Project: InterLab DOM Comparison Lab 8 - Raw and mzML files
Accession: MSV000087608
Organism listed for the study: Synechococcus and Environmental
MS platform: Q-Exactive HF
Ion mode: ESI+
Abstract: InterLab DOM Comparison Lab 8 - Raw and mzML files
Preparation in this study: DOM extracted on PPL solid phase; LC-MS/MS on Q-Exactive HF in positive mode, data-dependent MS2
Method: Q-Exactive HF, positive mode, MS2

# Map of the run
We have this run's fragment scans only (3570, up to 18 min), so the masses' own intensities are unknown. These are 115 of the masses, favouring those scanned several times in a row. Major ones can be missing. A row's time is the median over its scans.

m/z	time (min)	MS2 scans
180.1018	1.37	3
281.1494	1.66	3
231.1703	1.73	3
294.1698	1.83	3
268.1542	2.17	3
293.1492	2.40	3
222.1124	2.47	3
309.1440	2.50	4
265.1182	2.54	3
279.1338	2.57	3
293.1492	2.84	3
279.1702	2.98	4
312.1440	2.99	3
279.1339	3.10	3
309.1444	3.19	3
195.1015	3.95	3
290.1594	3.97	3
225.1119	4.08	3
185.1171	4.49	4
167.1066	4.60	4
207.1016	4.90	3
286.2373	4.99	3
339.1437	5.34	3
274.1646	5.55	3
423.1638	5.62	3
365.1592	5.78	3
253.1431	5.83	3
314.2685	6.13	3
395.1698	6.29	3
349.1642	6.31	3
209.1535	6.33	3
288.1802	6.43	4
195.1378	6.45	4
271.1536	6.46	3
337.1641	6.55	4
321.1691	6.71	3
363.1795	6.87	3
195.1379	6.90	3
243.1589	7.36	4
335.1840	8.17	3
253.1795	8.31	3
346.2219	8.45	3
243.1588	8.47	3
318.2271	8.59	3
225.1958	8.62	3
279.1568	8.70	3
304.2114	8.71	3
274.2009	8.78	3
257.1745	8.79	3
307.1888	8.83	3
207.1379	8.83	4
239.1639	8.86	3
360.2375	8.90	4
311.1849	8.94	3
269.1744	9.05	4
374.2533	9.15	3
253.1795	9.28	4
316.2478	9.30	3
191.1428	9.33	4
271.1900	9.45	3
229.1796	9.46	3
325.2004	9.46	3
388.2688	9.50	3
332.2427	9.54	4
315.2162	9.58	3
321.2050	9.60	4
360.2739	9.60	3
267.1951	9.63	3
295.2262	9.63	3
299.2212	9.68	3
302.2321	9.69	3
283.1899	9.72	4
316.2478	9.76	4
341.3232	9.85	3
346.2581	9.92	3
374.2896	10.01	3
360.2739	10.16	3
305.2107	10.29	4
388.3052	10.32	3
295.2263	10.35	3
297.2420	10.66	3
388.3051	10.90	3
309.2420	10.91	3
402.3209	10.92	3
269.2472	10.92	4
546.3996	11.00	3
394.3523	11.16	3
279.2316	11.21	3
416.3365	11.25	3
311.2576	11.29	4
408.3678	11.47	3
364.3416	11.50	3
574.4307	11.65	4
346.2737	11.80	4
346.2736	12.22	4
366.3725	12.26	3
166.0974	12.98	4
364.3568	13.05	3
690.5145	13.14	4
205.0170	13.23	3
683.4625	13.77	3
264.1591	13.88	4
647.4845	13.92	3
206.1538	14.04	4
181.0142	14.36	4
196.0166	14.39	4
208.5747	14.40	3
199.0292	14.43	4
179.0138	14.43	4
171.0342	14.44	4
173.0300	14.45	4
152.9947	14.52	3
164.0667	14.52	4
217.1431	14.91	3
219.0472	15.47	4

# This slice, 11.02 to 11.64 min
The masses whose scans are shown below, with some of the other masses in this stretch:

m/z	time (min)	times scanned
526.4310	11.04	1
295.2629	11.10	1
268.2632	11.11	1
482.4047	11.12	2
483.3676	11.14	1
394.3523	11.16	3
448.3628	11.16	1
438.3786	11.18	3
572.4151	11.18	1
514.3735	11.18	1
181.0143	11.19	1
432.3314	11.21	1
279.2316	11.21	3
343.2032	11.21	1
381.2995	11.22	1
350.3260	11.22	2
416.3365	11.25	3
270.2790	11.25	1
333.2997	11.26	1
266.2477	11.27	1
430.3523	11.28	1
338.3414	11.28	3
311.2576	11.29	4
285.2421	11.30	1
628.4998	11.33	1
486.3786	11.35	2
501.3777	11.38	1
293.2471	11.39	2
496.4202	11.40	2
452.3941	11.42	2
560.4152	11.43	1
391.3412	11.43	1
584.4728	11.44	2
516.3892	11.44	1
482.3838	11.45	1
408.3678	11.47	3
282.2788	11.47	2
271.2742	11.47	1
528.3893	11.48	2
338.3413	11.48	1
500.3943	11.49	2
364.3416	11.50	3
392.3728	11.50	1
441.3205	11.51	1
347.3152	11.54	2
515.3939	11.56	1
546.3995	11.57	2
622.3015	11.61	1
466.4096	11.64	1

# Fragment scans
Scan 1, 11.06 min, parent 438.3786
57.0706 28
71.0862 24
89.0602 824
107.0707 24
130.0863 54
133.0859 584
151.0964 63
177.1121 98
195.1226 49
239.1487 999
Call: Ion C23H52NO6+, likely [M+NH4]+ of C23H48O6; structure open. Class: Organooxygen compounds.
Peak formulas, by exact mass:
- 239.1487: C10H23O6+
- 195.1226: C8H19O5+
- 151.0964: C6H15O4+
Structure candidates for C23H48O6 [M+NH4]+, most likely first:
- 20% 2-[2-[2-[2-(2-tridecoxyethoxy)ethoxy]ethoxy]ethoxy]ethanol, CCCCCCCCCCCCCOCCOCCOCCOCCOCCO
- 11% CCCCCCCCCCCC(C)OCCOCCOCCOCCOCCO (in silico)
- 69% something else

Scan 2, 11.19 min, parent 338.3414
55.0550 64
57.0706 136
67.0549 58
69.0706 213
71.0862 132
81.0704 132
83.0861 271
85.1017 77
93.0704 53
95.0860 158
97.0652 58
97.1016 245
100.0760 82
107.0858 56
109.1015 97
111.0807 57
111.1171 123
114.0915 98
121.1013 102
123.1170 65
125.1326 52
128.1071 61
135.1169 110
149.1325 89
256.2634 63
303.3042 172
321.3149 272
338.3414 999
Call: Tentatively the lipid FA 22:1 amide (C22H43NO, [M+H]+).
Peak formulas, by exact mass:
- 338.3414: C22H44NO+ precursor
- 321.3149: C22H41O+ loss of NH3
- 303.3042: C22H39+ loss of H2O + NH3
- 256.2634: C16H34NO+ loss of C6H10
- 149.1325: C11H17+
- 135.1169: C10H15+
- 128.1071: C7H14NO+
- 125.1326: C9H17+
- 123.1170: C9H15+
- 121.1013: C9H13+
- 114.0915: C6H12NO+
- 111.1171: C8H15+
- 111.0807: C7H11O+
- 109.1015: C8H13+
- 107.0858: C8H11+
- 100.0760: C5H10NO+
- 97.1016: C7H13+
- 97.0652: C6H9O+
- 95.0860: C7H11+
- 93.0704: C7H9+
- 85.1017: C6H13+
- 83.0861: C6H11+
- 81.0704: C6H9+
- 71.0862: C5H11+
- 69.0706: C5H9+
- 67.0549: C5H7+
- 57.0706: C4H9+
- 55.0550: C4H7+

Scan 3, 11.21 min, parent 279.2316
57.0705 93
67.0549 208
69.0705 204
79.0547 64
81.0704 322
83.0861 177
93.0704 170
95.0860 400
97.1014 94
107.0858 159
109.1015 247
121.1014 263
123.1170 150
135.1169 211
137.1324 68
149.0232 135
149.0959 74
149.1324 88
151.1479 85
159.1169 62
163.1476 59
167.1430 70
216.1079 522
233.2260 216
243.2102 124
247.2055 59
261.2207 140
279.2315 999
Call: The ion is C18H31O2+. Class: Fatty Acyls. May be an in-source fragment.
Peak formulas, by exact mass:
- 279.2315: C18H31O2+ precursor
- 261.2207: C18H29O+ loss of H2O
- 247.2055: C17H27O+ loss of CH4O
- 243.2102: C18H27+ loss of 2 H2O
- 233.2260: C17H29+ loss of CH2O2
- 167.1430: C11H19O+
- 163.1476: C12H19+
- 151.1479: C11H19+
- 149.1324: C11H17+
- 149.0959: C10H13O+
- 137.1324: C10H17+
- 135.1169: C10H15+
- 123.1170: C9H15+
- 121.1014: C9H13+
- 109.1015: C8H13+
- 107.0858: C8H11+
- 97.1014: C7H13+
- 95.0860: C7H11+
- 93.0704: C7H9+
- 83.0861: C6H11+
- 81.0704: C6H9+
- 79.0547: C6H7+
- 69.0705: C5H9+
- 67.0549: C5H7+
- 57.0705: C4H9+

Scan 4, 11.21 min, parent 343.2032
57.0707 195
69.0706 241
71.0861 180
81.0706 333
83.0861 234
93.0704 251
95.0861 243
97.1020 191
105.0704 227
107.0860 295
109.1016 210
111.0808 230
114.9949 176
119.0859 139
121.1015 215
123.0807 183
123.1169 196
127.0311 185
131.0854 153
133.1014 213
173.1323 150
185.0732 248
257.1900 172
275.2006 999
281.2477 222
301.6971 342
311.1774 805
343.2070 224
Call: Losses from the precursor: CH4O to 311.1774. By mass alone: 173.1323 C13H17+, 133.1014 C10H13+, 131.0854 C10H11+, 123.1169 C9H15+, 123.0807 C8H11O+, 121.1015 C9H13+, 119.0859 C9H11+, 111.0808 C7H11O+, 109.1016 C8H13+, 107.0860 C8H11+, 105.0704 C8H9+, 95.0861 C7H11+, 93.0704 C7H9+. No confident formula. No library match.

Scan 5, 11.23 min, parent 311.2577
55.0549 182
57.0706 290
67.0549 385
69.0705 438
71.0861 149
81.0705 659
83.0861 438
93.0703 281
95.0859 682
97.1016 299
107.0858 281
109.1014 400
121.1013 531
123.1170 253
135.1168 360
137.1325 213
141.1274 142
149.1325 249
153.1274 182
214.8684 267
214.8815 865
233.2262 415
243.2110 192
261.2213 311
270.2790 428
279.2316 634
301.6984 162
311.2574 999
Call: The ion is C19H35O3+.
Peak formulas, by exact mass:
- 311.2574: C19H35O3+ precursor
- 279.2316: C18H31O2+ loss of CH4O
- 261.2213: C18H29O+
- 243.2110: C18H27+
- 233.2262: C17H29+ loss of C2H6O3
- 153.1274: C10H17O+
- 149.1325: C11H17+
- 141.1274: C9H17O+
- 137.1325: C10H17+
- 135.1168: C10H15+
- 123.1170: C9H15+
- 121.1013: C9H13+
- 109.1014: C8H13+
- 107.0858: C8H11+
- 97.1016: C7H13+
- 95.0859: C7H11+
- 93.0703: C7H9+
- 83.0861: C6H11+
- 81.0705: C6H9+
- 71.0861: C5H11+
- 69.0705: C5H9+
- 67.0549: C5H7+
- 57.0706: C4H9+
- 55.0549: C4H7+

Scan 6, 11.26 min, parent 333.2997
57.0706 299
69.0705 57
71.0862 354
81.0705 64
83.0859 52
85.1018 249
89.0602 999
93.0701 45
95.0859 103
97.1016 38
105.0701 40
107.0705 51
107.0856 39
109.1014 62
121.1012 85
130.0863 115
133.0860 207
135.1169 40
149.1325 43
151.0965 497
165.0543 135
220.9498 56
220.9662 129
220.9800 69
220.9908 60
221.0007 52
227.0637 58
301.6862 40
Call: [M+H]+ of C19H40O4; a weak lead is 2-[2-(2-tridecoxyethoxy)ethoxy]ethanol, CCCCCCCCCCCCCOCCOCCOCCO or something close to it. Class: Organooxygen compounds.
Peak formulas, by exact mass:
- 151.0965: C6H15O4+
- 149.1325: C11H17+
- 135.1169: C10H15+
- 121.1012: C9H13+
- 109.1014: C8H13+
- 107.0705: C4H11O3+
- 105.0701: C8H9+
- 95.0859: C7H11+
- 93.0701: C7H9+
- 85.1018: C6H13+
- 83.0859: C6H11+
- 81.0705: C6H9+
- 71.0862: C5H11+
- 69.0705: C5H9+
- 57.0706: C4H9+

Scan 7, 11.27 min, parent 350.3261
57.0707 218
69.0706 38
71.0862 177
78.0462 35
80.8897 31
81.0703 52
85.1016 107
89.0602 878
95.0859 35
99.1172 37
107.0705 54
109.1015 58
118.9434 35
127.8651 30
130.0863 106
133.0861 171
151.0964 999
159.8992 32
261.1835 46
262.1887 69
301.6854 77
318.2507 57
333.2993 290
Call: Comes out with scan 6, and the two masses fit one molecule, C19H40O4, as [M+H]+ there and [M+NH4]+ here. [M+NH4]+ of C19H40O4; a weak lead is 2-[2-(2-tridecoxyethoxy)ethoxy]ethanol, CCCCCCCCCCCCCOCCOCCOCCO or something close to it. Class: Organooxygen compounds.
Peak formulas, by exact mass:
- 151.0964: C6H15O4+
- 109.1015: C8H13+
- 107.0705: C4H11O3+
- 85.1016: C6H13+
- 81.0703: C6H9+
- 71.0862: C5H11+
- 57.0707: C4H9+

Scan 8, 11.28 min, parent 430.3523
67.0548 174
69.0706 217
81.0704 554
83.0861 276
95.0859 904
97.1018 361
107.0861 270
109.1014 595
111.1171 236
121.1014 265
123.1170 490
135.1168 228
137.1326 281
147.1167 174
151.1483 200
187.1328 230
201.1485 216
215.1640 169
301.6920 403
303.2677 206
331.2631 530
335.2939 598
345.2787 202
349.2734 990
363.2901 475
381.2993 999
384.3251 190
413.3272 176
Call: Ion C24H48NO5+, likely [M+NH4]+ of C24H44O5; structure open.
Peak formulas, by exact mass:
- 413.3272: C24H45O5+ loss of NH3
- 363.2901: C23H39O3+
- 349.2734: C22H37O3+
- 345.2787: C23H37O2+
- 335.2939: C22H39O2+
- 331.2631: C22H35O2+
- 303.2677: C21H35O+
- 215.1640: C12H23O3+
- 201.1485: C11H21O3+
- 187.1328: C10H19O3+
- 151.1483: C11H19+
- 147.1167: C11H15+
- 137.1326: C10H17+
- 135.1168: C10H15+
- 123.1170: C9H15+
- 121.1014: C9H13+
- 111.1171: C8H15+
- 109.1014: C8H13+
- 107.0861: C8H11+
- 97.1018: C7H13+
- 95.0859: C7H11+
- 83.0861: C6H11+
- 81.0704: C6H9+
- 69.0706: C5H9+
- 67.0548: C5H7+

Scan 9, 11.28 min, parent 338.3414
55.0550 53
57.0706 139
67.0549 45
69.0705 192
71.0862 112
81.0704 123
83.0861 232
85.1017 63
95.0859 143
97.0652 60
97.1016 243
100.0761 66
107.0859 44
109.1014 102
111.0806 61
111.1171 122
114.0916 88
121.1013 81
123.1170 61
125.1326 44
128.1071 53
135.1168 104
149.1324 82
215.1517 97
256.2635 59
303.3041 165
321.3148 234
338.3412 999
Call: Ion C22H44NO+, likely [M+H]+ of C22H43NO; structure open. Class: Fatty Acyls.
Peak formulas, by exact mass:
- 338.3412: C22H44NO+ precursor
- 321.3148: C22H41O+ loss of NH3
- 303.3041: C22H39+ loss of H2O + NH3
- 256.2635: C16H34NO+ loss of C6H10
- 149.1324: C11H17+
- 135.1168: C10H15+
- 128.1071: C7H14NO+
- 125.1326: C9H17+
- 123.1170: C9H15+
- 121.1013: C9H13+
- 114.0916: C6H12NO+
- 111.1171: C8H15+
- 111.0806: C7H11O+
- 109.1014: C8H13+
- 107.0859: C8H11+
- 100.0761: C5H10NO+
- 97.1016: C7H13+
- 97.0652: C6H9O+
- 95.0859: C7H11+
- 85.1017: C6H13+
- 83.0861: C6H11+
- 81.0704: C6H9+
- 71.0862: C5H11+
- 69.0705: C5H9+
- 67.0549: C5H7+
- 57.0706: C4H9+
- 55.0550: C4H7+

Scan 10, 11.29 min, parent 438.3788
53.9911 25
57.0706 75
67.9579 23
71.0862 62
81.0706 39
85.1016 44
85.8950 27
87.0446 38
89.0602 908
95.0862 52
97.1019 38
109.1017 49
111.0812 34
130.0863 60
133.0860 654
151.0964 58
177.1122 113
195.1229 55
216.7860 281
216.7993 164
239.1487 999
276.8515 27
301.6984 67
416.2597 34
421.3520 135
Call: Ion C23H52NO6+, likely [M+NH4]+ of C23H48O6; structure open. Class: Organooxygen compounds.
Peak formulas, by exact mass:
- 421.3520: C23H49O6+ loss of NH3
- 239.1487: C10H23O6+
- 195.1229: C8H19O5+
- 151.0964: C6H15O4+
- 109.1017: C8H13+
- 95.0862: C7H11+
- 85.1016: C6H13+
- 71.0862: C5H11+
- 57.0706: C4H9+
Structure candidates for C23H48O6 [M+NH4]+, most likely first:
- 20% 2-[2-[2-[2-(2-tridecoxyethoxy)ethoxy]ethoxy]ethoxy]ethanol, CCCCCCCCCCCCCOCCOCCOCCOCCOCCO
- 11% CCCCCCCCCCCC(C)OCCOCCOCCOCCOCCO (in silico)
- 69% something else

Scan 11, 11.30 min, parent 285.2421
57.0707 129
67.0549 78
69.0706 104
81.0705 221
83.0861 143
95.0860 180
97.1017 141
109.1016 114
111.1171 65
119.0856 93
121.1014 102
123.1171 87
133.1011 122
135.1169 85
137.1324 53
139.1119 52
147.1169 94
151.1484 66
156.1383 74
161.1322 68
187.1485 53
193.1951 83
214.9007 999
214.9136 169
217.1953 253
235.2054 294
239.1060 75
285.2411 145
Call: The ion is C17H33O3+.
Peak formulas, by exact mass:
- 285.2411: C17H33O3+ precursor
- 235.2054: C16H27O+
- 217.1953: C16H25+
- 193.1951: C14H25+ loss of C3H8O3
- 187.1485: C14H19+
- 151.1484: C11H19+
- 147.1169: C11H15+
- 139.1119: C9H15O+
- 137.1324: C10H17+
- 135.1169: C10H15+
- 133.1011: C10H13+
- 123.1171: C9H15+
- 121.1014: C9H13+
- 119.0856: C9H11+
- 111.1171: C8H15+
- 109.1016: C8H13+
- 97.1017: C7H13+
- 95.0860: C7H11+
- 83.0861: C6H11+
- 81.0705: C6H9+
- 69.0706: C5H9+
- 67.0549: C5H7+
- 57.0707: C4H9+

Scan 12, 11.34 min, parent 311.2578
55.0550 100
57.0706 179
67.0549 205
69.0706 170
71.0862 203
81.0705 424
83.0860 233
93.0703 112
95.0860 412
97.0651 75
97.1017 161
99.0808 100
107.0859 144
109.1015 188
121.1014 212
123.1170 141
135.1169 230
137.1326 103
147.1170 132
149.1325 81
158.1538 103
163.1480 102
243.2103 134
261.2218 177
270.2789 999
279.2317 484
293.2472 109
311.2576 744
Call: The ion is C19H35O3+.
Peak formulas, by exact mass:
- 311.2576: C19H35O3+ precursor
- 293.2472: C19H33O2+ loss of H2O
- 279.2317: C18H31O2+ loss of CH4O
- 261.2218: C18H29O+
- 243.2103: C18H27+
- 163.1480: C12H19+
- 149.1325: C11H17+
- 147.1170: C11H15+
- 137.1326: C10H17+
- 135.1169: C10H15+
- 123.1170: C9H15+
- 121.1014: C9H13+
- 109.1015: C8H13+
- 107.0859: C8H11+
- 99.0808: C6H11O+
- 97.1017: C7H13+
- 97.0651: C6H9O+
- 95.0860: C7H11+
- 93.0703: C7H9+
- 83.0860: C6H11+
- 81.0705: C6H9+
- 71.0862: C5H11+
- 69.0706: C5H9+
- 67.0549: C5H7+
- 57.0706: C4H9+
- 55.0550: C4H7+

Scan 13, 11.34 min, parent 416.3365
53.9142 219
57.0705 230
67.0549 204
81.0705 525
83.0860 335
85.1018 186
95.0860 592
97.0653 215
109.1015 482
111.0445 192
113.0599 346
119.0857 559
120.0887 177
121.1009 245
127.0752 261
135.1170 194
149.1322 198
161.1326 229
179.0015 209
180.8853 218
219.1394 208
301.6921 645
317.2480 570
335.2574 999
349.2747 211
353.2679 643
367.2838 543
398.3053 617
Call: Ion C23H46NO5+, likely [M+NH4]+ of C23H42O5; structure open.
Peak formulas, by exact mass:
- 367.2838: C22H39O4+
- 349.2747: C22H37O3+
- 317.2480: C21H33O2+
- 161.1326: C12H17+
- 149.1322: C11H17+
- 135.1170: C10H15+
- 127.0752: C7H11O2+
- 121.1009: C9H13+
- 119.0857: C9H11+
- 113.0599: C6H9O2+
- 111.0445: C6H7O2+
- 109.1015: C8H13+
- 97.0653: C6H9O+
- 95.0860: C7H11+
- 85.1018: C6H13+
- 83.0860: C6H11+
- 81.0705: C6H9+
- 67.0549: C5H7+
- 57.0705: C4H9+

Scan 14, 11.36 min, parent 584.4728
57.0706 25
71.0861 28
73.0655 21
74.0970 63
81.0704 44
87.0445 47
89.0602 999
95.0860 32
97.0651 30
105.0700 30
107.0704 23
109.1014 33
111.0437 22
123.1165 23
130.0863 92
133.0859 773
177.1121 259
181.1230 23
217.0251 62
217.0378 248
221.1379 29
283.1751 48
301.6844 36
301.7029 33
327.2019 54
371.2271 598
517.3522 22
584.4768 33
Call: [M+NH4]+ of C30H62O9; a weak lead is CCCCCCCCCCCCCCOCCOCCOCCOCCOCCOCCOCCOCCO or something close to it. Class: Organooxygen compounds.
Peak formulas, by exact mass:
- 584.4768: C30H66NO9+ precursor
- 371.2271: C16H35O9+
- 327.2019: C14H31O8+
- 283.1751: C12H27O7+
- 177.1121: C8H17O4+
- 133.0859: C6H13O3+
- 89.0602: C4H9O2+
- 87.0445: C4H7O2+
- 81.0704: C6H9+

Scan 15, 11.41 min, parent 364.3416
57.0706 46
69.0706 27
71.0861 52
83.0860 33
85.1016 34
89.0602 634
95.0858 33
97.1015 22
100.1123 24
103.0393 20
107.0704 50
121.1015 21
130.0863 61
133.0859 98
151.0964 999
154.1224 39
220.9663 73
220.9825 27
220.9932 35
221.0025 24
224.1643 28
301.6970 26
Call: [M+NH4]+ of C20H42O4; a weak lead is 2-[2-(2-tetradecoxyethoxy)ethoxy]ethanol, CCCCCCCCCCCCCCOCCOCCOCCO or something close to it. Class: Organooxygen compounds.
Peak formulas, by exact mass:
- 151.0964: C6H15O4+
- 107.0704: C4H11O3+
- 71.0861: C5H11+
- 57.0706: C4H9+

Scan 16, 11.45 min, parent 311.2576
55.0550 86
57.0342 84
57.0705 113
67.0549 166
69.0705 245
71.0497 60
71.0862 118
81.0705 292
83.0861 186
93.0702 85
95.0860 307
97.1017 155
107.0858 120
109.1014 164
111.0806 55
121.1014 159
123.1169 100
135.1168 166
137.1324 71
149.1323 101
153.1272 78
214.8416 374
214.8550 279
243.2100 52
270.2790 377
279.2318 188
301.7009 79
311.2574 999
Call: The ion is C19H35O3+.
Peak formulas, by exact mass:
- 311.2574: C19H35O3+ precursor
- 279.2318: C18H31O2+ loss of CH4O
- 153.1272: C10H17O+
- 149.1323: C11H17+
- 137.1324: C10H17+
- 135.1168: C10H15+
- 123.1169: C9H15+
- 121.1014: C9H13+
- 111.0806: C7H11O+
- 109.1014: C8H13+
- 107.0858: C8H11+
- 97.1017: C7H13+
- 95.0860: C7H11+
- 93.0702: C7H9+
- 83.0861: C6H11+
- 81.0705: C6H9+
- 71.0862: C5H11+
- 71.0497: C4H7O+
- 69.0705: C5H9+
- 67.0549: C5H7+
- 57.0705: C4H9+
- 57.0342: C3H5O+
- 55.0550: C4H7+

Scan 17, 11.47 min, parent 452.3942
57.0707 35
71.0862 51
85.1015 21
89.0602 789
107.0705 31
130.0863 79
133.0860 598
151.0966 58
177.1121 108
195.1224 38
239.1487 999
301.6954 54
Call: Likely CCCCCCCCCCCCCCOCCOCCOCCOCCOCCO or a close isomer (C24H50O6, [M+NH4]+). Class: Organooxygen compounds.
Peak formulas, by exact mass:
- 239.1487: C10H23O6+
- 151.0966: C6H15O4+
- 71.0862: C5H11+

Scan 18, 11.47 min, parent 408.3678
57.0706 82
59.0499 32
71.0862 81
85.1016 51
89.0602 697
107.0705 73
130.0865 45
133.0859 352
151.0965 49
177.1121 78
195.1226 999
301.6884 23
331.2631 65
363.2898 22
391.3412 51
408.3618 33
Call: Ion C22H50NO5+, likely [M+NH4]+ of C22H46O5; structure open. Class: Organooxygen compounds.
Peak formulas, by exact mass:
- 391.3412: C22H47O5+ loss of NH3
- 195.1226: C8H19O5+
- 151.0965: C6H15O4+
- 107.0705: C4H11O3+
- 85.1016: C6H13+
- 71.0862: C5H11+
- 57.0706: C4H9+
Structure candidates for C22H46O5 [M+NH4]+, most likely first:
- 30% 2-[2-[2-(2-tetradecoxyethoxy)ethoxy]ethoxy]ethanol, CCCCCCCCCCCCCCOCCOCCOCCOCCO
- 3% CCCCCCCCCCCCC(C)OCCOCCOCCOCCO (in silico)
- 67% something else

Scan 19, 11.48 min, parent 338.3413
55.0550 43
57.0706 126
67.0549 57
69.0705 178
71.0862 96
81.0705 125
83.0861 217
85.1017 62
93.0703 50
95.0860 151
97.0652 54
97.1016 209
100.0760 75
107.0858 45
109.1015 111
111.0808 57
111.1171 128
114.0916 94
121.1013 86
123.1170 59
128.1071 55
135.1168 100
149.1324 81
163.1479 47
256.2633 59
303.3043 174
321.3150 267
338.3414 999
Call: Ion C22H44NO+, likely [M+H]+ of C22H43NO; structure open. Class: Fatty Acyls.
Peak formulas, by exact mass:
- 338.3414: C22H44NO+ precursor
- 321.3150: C22H41O+ loss of NH3
- 303.3043: C22H39+ loss of H2O + NH3
- 256.2633: C16H34NO+ loss of C6H10
- 163.1479: C12H19+
- 149.1324: C11H17+
- 135.1168: C10H15+
- 128.1071: C7H14NO+
- 123.1170: C9H15+
- 121.1013: C9H13+
- 114.0916: C6H12NO+
- 111.1171: C8H15+
- 111.0808: C7H11O+
- 109.1015: C8H13+
- 107.0858: C8H11+
- 100.0760: C5H10NO+
- 97.1016: C7H13+
- 97.0652: C6H9O+
- 95.0860: C7H11+
- 93.0703: C7H9+
- 85.1017: C6H13+
- 83.0861: C6H11+
- 81.0705: C6H9+
- 71.0862: C5H11+
- 69.0705: C5H9+
- 67.0549: C5H7+
- 57.0706: C4H9+
- 55.0550: C4H7+

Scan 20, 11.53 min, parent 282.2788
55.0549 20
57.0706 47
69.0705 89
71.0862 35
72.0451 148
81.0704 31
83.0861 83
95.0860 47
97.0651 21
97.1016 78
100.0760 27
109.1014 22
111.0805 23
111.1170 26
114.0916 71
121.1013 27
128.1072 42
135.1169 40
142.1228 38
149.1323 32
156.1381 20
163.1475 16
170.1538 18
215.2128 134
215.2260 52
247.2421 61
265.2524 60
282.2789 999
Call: Tentatively the lipid FA 16:1 amide of dimethylamine (C18H35NO, [M+H]+).
Peak formulas, by exact mass:
- 282.2789: C18H36NO+ precursor
- 265.2524: C18H33O+ loss of NH3
- 247.2421: C18H31+ loss of H2O + NH3
- 170.1538: C10H20NO+
- 156.1381: C9H18NO+
- 149.1323: C11H17+
- 142.1228: C8H16NO+
- 135.1169: C10H15+
- 128.1072: C7H14NO+
- 121.1013: C9H13+
- 114.0916: C6H12NO+
- 111.1170: C8H15+
- 111.0805: C7H11O+
- 109.1014: C8H13+
- 100.0760: C5H10NO+
- 97.1016: C7H13+
- 97.0651: C6H9O+
- 95.0860: C7H11+
- 83.0861: C6H11+
- 81.0704: C6H9+
- 72.0451: C3H6NO+
- 71.0862: C5H11+
- 69.0705: C5H9+
- 57.0706: C4H9+
- 55.0549: C4H7+

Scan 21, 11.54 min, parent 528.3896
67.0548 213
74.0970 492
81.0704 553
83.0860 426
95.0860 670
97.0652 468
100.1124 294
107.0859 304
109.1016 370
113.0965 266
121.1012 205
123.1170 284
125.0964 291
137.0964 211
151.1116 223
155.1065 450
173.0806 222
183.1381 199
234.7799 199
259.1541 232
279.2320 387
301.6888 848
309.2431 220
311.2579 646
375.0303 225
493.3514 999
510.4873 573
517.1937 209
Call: The ion is C29H54NO7+. This scan alone may not settle the call.
Peak formulas, by exact mass:
- 311.2579: C19H35O3+
- 309.2431: C19H33O3+
- 279.2320: C18H31O2+
- 259.1541: C13H23O5+
- 183.1381: C11H19O2+
- 173.0806: C8H13O4+
- 155.1065: C9H15O2+
- 151.1116: C10H15O+
- 137.0964: C9H13O+
- 125.0964: C8H13O+
- 123.1170: C9H15+
- 121.1012: C9H13+
- 113.0965: C7H13O+
- 109.1016: C8H13+
- 107.0859: C8H11+
- 97.0652: C6H9O+
- 95.0860: C7H11+
- 83.0860: C6H11+
- 81.0704: C6H9+
- 67.0548: C5H7+

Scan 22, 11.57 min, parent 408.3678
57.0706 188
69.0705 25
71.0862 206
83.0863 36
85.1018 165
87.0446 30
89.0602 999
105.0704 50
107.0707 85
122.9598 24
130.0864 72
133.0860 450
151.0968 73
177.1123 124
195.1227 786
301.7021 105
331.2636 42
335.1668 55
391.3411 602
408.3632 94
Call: [M+NH4]+ of C22H46O5; a weak lead is 2-[2-[2-(2-tetradecoxyethoxy)ethoxy]ethoxy]ethanol, CCCCCCCCCCCCCCOCCOCCOCCOCCO or something close to it. Class: Organooxygen compounds.
Peak formulas, by exact mass:
- 195.1227: C8H19O5+
- 151.0968: C6H15O4+
- 107.0707: C4H11O3+
- 105.0704: C8H9+
- 85.1018: C6H13+
- 71.0862: C5H11+
- 57.0706: C4H9+

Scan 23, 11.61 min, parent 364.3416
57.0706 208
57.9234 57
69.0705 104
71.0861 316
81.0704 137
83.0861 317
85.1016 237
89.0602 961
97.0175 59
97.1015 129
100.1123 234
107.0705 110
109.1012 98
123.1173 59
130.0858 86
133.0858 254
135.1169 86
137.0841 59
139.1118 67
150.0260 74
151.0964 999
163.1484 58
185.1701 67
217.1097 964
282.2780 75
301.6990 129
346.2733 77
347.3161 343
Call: Best ion formula, uncertain: C20H46NO4+.
Peak formulas, by exact mass:
- 347.3161: C20H43O4+ loss of NH3
- 163.1484: C12H19+
- 151.0964: C6H15O4+
- 139.1118: C9H15O+
- 135.1169: C10H15+
- 123.1173: C9H15+
- 109.1012: C8H13+
- 107.0705: C4H11O3+
- 97.1015: C7H13+
- 85.1016: C6H13+
- 83.0861: C6H11+
- 81.0704: C6H9+
- 71.0861: C5H11+
- 69.0705: C5H9+
- 57.0706: C4H9+

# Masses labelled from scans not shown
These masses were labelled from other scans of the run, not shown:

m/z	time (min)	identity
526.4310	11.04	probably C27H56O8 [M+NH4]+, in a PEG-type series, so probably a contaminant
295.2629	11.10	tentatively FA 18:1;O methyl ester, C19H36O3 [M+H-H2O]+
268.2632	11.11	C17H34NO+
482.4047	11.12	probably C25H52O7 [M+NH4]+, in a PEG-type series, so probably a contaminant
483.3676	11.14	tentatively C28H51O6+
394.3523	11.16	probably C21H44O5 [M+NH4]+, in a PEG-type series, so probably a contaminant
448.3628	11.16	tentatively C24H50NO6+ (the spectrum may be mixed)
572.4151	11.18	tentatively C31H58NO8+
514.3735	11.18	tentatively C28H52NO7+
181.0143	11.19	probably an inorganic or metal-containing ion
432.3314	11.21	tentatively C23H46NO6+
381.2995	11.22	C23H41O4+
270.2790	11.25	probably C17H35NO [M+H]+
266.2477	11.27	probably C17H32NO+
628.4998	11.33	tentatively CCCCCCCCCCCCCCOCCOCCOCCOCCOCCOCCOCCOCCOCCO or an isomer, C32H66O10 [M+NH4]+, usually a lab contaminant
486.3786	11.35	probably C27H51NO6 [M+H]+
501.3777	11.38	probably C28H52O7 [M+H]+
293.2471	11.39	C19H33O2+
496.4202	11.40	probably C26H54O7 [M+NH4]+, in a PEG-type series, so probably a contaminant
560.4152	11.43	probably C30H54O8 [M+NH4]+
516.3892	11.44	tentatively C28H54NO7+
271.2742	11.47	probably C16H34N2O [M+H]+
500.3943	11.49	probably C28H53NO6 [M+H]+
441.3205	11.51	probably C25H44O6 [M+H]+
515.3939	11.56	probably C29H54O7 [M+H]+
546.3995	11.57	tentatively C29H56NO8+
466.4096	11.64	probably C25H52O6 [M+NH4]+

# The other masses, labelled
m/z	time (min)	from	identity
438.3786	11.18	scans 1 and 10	probably C23H48O6 [M+NH4]+, in a PEG-type series, so probably a contaminant
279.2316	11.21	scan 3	C18H31O2+
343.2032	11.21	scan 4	unassigned
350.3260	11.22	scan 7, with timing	probably [M+NH4]+ of the molecule that gives 333.2997 (tentatively 2-[2-(2-tridecoxyethoxy)ethoxy]ethanol or an isomer), usually a lab contaminant
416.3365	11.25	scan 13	probably C23H42O5 [M+NH4]+
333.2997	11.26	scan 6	tentatively 2-[2-(2-tridecoxyethoxy)ethoxy]ethanol or an isomer, C19H40O4 [M+H]+, usually a lab contaminant
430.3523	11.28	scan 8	probably C24H44O5 [M+NH4]+
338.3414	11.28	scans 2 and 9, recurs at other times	tentatively FA 22:1 amide, C22H43NO [M+H]+, usually a lab contaminant (perhaps background, or a peak's tail)
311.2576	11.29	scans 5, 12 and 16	C19H35O3+
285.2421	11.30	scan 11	C17H33O3+
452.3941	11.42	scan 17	likely CCCCCCCCCCCCCCOCCOCCOCCOCCOCCO or an isomer, C24H50O6 [M+NH4]+, usually a lab contaminant
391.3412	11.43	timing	probably [M+H]+ of the molecule that gives 408.3678 (C22H46O5), usually a lab contaminant
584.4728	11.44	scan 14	tentatively CCCCCCCCCCCCCCOCCOCCOCCOCCOCCOCCOCCOCCO or an isomer, C30H62O9 [M+NH4]+, usually a lab contaminant
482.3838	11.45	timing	probably [M+H-H2O]+ of the molecule that gives 500.3943 (C28H53NO6)
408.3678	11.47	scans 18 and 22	tentatively 2-[2-[2-(2-tetradecoxyethoxy)ethoxy]ethoxy]ethanol or an isomer, C22H46O5 [M+NH4]+, usually a lab contaminant
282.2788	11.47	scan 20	tentatively FA 16:1 amide of dimethylamine, C18H35NO [M+H]+
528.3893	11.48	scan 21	probably C29H54NO7+
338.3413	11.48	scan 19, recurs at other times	probably C22H43NO [M+H]+ (perhaps background, or a peak's tail)
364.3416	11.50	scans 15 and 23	tentatively 2-[2-(2-tetradecoxyethoxy)ethoxy]ethanol or an isomer, C20H42O4 [M+NH4]+, usually a lab contaminant
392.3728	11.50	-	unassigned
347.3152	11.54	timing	probably [M+H]+ of the molecule that gives 364.3416 (tentatively 2-[2-(2-tetradecoxyethoxy)ethoxy]ethanol or an isomer), usually a lab contaminant
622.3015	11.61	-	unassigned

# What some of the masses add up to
- At 11.26 min, 2 masses probably come from one molecule, tentatively 2-[2-(2-tridecoxyethoxy)ethoxy]ethanol or an isomer (C19H40O4), usually a lab contaminant: 333.2997 [M+H]+ and 350.3260 [M+NH4]+.
- At 11.47 min, 2 masses probably come from one molecule, tentatively 2-[2-[2-(2-tetradecoxyethoxy)ethoxy]ethoxy]ethanol or an isomer (C22H46O5), usually a lab contaminant: 408.3678 [M+NH4]+ and 391.3412 [M+H]+.
- At 11.49 min, 2 masses probably come from one molecule, C28H53NO6: 500.3943 [M+H]+ and 482.3838 [M+H-H2O]+.
- At 11.50 min, 2 masses probably come from one molecule, tentatively 2-[2-(2-tetradecoxyethoxy)ethoxy]ethanol or an isomer (C20H42O4), usually a lab contaminant: 364.3416 [M+NH4]+ and 347.3152 [M+H]+.